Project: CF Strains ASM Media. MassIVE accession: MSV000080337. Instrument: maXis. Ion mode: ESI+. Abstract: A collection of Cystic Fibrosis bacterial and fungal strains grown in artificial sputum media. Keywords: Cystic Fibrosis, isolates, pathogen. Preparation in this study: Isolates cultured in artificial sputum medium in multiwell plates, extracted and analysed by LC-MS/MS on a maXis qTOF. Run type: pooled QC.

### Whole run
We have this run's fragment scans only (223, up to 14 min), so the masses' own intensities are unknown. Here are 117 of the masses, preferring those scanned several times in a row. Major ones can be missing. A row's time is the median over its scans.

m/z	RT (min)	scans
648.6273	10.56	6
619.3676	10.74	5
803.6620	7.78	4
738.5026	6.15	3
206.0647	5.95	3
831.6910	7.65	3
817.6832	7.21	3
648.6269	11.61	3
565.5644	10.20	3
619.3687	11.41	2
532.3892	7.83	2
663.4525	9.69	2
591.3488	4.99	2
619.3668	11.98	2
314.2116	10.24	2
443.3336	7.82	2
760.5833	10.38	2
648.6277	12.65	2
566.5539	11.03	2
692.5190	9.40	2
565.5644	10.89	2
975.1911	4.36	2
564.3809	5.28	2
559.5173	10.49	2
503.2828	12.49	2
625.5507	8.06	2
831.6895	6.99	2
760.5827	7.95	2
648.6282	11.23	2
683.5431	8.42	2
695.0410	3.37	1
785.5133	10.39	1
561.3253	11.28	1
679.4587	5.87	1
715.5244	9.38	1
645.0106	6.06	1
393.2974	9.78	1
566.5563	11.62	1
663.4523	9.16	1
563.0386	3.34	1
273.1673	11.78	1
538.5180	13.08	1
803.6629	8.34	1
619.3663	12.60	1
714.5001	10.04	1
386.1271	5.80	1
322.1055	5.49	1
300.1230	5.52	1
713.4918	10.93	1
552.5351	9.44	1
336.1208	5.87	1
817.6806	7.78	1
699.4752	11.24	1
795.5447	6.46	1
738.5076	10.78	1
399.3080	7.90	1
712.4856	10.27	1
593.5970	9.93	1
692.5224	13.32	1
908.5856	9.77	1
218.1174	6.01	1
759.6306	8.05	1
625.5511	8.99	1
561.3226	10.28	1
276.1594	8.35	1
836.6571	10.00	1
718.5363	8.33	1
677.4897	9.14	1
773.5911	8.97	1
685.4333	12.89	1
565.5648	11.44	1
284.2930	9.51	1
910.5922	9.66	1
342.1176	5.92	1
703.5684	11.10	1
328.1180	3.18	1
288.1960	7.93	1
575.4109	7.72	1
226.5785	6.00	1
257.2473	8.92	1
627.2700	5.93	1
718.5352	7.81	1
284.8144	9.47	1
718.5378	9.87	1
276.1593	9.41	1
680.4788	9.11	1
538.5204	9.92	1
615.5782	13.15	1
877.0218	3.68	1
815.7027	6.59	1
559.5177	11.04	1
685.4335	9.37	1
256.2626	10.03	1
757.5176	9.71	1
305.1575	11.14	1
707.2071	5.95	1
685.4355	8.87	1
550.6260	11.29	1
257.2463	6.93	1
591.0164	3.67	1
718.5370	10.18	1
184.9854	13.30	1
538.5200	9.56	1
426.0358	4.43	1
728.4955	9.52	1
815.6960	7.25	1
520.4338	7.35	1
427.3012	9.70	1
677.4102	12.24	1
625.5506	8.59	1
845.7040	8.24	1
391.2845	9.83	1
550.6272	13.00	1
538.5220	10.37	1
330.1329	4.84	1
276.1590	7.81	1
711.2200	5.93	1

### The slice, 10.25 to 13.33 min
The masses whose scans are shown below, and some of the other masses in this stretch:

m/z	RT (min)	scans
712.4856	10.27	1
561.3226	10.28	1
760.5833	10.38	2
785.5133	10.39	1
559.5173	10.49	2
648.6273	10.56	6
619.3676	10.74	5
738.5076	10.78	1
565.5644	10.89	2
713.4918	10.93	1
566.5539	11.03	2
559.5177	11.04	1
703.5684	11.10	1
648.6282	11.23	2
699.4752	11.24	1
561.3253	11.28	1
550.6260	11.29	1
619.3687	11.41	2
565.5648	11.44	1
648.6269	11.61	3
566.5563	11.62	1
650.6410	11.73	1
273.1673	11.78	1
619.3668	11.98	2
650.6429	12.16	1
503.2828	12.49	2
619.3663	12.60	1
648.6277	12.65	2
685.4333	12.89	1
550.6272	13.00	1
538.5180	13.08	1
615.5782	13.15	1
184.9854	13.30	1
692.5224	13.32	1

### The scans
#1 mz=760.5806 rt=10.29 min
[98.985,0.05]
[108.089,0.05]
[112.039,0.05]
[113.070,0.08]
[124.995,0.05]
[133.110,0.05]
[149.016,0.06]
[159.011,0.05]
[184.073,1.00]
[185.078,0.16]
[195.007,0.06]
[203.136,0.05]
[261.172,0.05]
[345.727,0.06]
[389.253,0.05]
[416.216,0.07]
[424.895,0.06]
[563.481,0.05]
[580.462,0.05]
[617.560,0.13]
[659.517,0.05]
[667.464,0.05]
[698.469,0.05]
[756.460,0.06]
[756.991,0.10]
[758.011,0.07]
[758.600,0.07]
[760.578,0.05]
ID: Probably PC 34:1, C42H82NO8P, as [M+H]+. Estimated probability 0.75.
Peaks:
- 98.985: H4O4P+
- 112.039: C5H6NO2+
- 184.073: C5H15NO4P+
- 659.517: C41H72O4P+
- 760.578: precursor

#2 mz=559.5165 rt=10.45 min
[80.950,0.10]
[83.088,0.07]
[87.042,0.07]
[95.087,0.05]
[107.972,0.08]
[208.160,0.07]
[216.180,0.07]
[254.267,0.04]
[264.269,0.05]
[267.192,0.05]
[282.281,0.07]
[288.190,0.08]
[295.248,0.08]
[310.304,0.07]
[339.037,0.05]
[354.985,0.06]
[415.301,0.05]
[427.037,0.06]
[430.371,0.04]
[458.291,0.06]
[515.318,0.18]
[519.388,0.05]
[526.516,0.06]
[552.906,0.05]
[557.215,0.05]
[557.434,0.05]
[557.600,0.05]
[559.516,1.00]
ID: Best ion formula, uncertain: C34H68N2NaO2+. Another ion of the same compound would help confirm this.

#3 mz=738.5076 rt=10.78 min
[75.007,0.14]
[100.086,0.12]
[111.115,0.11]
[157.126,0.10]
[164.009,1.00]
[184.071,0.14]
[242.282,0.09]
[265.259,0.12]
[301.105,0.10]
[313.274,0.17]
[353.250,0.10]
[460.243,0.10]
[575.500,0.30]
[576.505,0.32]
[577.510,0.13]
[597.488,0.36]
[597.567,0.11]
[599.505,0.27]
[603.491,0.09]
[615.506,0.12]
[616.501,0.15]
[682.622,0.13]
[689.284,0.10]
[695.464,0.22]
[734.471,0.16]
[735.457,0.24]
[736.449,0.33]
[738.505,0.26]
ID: Best ion formula, uncertain: C39H74NNaO8P+. Another ion of the same compound would help confirm this. Estimated probability 0.79.
Peaks:
- 75.007: C2H3O3+
- 164.009: C2H8NNaO4P+
- 313.274: C19H37O3+
- 353.250: C24H33O2+
- 695.464: C37H69NaO8P+ (loss of C2H5N)
- 738.505: precursor

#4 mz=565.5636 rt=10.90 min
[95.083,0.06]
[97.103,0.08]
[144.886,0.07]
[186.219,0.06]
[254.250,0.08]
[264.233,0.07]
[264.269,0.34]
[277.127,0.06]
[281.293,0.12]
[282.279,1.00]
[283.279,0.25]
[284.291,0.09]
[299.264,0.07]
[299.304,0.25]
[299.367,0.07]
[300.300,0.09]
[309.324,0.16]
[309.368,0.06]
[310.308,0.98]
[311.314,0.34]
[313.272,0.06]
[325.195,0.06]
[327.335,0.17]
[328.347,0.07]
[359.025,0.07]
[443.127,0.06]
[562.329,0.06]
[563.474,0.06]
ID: [M+H]+ of C36H72N2O2; a weak lead is N-[2-(hexadecanoylamino)ethyl]octadecanamide, CCCCCCCCCCCCCCCCCC(=O)NCCNC(=O)CCCCCCCCCCCCCCC or something close to it. This scan alone may not settle the call. Estimated probability 0.68.
Peaks:
- 264.233: C17H30NO+
- 264.269: C18H34N+
- 281.293: C18H37N2+
- 282.279: C18H36NO+
- 299.304: C18H39N2O+
- 309.324: C20H41N2+
- 327.335: C20H43N2O+

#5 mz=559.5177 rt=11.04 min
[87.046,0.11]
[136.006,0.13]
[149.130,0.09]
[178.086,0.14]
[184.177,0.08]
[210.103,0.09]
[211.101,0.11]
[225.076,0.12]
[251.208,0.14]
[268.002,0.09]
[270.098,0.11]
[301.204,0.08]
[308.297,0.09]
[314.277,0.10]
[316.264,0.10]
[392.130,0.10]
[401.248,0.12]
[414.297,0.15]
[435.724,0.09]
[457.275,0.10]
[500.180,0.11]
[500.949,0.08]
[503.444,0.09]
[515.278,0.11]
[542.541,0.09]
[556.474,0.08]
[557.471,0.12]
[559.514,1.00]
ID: Best ion formula, uncertain: C34H68N2NaO2+. Another ion of the same compound would help confirm this.

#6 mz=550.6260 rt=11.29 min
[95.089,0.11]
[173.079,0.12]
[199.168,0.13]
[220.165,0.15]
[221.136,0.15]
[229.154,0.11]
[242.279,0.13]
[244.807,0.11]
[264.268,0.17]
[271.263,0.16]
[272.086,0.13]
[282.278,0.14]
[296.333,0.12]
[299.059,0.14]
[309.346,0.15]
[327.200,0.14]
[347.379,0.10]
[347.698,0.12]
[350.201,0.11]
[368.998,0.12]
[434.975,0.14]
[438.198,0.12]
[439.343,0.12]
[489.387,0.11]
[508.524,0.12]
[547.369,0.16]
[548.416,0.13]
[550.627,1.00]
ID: Best ion formula, uncertain: C38H80N+. This scan alone may not settle the call. Some main peaks are unassigned, so the spectrum may be mixed.

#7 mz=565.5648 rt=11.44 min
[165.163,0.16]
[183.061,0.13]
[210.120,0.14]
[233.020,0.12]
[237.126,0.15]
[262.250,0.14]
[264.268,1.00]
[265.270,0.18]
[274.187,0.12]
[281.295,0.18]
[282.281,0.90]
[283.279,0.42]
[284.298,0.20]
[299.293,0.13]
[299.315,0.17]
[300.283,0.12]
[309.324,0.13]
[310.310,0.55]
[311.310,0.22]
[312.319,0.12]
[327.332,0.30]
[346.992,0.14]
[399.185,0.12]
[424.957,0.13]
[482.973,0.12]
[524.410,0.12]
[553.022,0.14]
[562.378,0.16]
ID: Best ion formula, uncertain: C36H73N2O2+. This scan alone may not settle the call. Some main peaks are unassigned, so the spectrum may be mixed.

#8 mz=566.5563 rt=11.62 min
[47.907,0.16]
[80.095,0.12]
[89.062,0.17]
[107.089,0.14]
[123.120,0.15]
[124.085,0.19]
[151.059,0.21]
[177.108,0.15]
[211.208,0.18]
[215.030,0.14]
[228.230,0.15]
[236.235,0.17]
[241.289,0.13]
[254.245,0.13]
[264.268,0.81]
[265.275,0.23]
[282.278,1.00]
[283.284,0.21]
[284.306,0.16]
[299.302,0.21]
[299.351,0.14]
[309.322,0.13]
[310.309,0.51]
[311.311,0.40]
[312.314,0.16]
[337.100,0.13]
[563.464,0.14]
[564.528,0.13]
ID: The ion is C36H72NO3+. This scan alone may not settle the call. Some main peaks are unassigned, so the spectrum may be mixed.

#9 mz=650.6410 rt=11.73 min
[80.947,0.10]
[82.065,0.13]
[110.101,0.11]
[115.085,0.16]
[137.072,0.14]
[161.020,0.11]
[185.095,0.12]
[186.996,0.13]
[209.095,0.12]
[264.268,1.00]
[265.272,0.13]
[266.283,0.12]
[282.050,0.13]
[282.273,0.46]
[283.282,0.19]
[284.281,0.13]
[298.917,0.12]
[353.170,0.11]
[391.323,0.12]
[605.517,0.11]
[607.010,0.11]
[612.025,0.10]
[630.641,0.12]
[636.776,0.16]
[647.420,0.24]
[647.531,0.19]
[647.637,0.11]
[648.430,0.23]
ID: Tentatively the lipid Cer 42:1;O2 (C42H83NO3, [M+H]+). Some main peaks are unassigned, so the spectrum may be mixed.

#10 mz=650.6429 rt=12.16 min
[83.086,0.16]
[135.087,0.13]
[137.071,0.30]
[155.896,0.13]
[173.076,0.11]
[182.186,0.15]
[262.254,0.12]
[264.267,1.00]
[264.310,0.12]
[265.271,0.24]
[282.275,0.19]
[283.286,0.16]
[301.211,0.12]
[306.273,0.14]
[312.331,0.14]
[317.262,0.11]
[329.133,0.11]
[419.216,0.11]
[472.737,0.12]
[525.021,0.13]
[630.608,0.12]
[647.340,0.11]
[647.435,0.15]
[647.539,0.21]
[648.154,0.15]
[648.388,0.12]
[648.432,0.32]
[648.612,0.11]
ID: Probably Cer 42:1;O2, C42H83NO3, as [M+H]+. Some main peaks are unassigned, so the spectrum may be mixed.

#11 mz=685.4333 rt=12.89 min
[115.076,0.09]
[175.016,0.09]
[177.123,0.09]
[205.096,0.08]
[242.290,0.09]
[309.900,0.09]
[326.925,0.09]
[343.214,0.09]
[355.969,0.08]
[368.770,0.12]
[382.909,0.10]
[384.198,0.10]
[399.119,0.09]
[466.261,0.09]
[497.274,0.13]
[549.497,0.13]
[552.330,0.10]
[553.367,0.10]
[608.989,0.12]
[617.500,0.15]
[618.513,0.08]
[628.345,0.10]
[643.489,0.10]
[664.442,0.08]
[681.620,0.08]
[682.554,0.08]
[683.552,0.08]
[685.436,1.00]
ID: The ion is C42H63NaO4P+. Another ion of the same compound would help confirm this.

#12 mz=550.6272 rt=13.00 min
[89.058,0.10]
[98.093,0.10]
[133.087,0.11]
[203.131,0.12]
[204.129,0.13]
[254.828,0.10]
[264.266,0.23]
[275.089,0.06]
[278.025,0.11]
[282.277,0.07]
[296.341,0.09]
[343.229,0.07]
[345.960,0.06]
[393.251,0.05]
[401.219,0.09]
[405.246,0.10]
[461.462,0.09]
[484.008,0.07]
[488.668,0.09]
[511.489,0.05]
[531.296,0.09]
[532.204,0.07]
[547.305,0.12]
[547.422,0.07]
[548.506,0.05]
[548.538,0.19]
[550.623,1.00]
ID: Best ion formula, uncertain: C38H80N+.

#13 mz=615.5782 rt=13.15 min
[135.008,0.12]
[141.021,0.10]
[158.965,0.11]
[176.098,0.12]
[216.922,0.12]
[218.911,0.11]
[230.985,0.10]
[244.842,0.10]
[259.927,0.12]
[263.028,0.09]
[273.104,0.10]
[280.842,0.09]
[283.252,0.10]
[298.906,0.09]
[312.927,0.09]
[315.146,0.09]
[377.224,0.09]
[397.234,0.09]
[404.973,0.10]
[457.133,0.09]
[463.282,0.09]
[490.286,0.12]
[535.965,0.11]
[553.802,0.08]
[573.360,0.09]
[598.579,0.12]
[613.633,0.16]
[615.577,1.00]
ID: Best ion formula, uncertain: C38H76N2NaO2+. Another ion of the same compound would help confirm this.

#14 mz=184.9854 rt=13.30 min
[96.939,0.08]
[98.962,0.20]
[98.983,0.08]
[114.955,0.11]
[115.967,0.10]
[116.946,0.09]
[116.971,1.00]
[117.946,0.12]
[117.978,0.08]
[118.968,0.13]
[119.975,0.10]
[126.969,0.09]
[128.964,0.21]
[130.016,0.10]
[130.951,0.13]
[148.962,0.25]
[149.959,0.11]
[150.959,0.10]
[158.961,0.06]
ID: Reads as inorganic or metal-containing ion. Estimated probability 0.80.

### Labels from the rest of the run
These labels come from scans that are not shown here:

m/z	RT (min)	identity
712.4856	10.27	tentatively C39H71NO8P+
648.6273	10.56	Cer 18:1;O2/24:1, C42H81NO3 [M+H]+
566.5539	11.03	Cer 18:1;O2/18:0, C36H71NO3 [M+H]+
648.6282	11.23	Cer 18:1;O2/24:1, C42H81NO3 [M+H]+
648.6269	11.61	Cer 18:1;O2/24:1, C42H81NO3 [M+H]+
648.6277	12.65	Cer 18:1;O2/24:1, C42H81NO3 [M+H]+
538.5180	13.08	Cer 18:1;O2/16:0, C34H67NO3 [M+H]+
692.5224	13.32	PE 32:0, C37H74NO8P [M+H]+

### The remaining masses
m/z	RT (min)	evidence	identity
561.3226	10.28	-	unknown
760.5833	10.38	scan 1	likely PC 34:1, C42H82NO8P [M+H]+
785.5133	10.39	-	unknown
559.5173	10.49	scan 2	tentatively C34H68N2NaO2+
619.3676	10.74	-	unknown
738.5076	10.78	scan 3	tentatively C39H74NNaO8P+
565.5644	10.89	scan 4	tentatively N-[2-(hexadecanoylamino)ethyl]octadecanamide or an isomer, C36H72N2O2 [M+H]+, usually a lab contaminant
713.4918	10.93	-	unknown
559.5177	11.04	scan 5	tentatively C34H68N2NaO2+
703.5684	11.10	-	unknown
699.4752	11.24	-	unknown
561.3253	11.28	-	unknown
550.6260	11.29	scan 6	tentatively C38H80N+ (the spectrum may be mixed)
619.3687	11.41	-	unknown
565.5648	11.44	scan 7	tentatively C36H73N2O2+ (the spectrum may be mixed)
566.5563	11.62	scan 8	probably C36H72NO3+ (the spectrum may be mixed)
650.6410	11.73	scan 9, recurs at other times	tentatively Cer 42:1;O2, C42H83NO3 [M+H]+ (the spectrum may be mixed) (perhaps background, or a peak's tail)
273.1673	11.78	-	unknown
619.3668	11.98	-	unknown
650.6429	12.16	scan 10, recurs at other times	likely Cer 42:1;O2, C42H83NO3 [M+H]+ (the spectrum may be mixed) (perhaps background, or a peak's tail)
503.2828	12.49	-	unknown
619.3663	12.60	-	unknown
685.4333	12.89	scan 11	probably C42H63NaO4P+
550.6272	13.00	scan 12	tentatively C38H80N+
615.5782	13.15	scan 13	tentatively C38H76N2NaO2+
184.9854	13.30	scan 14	probably an inorganic or metal-containing ion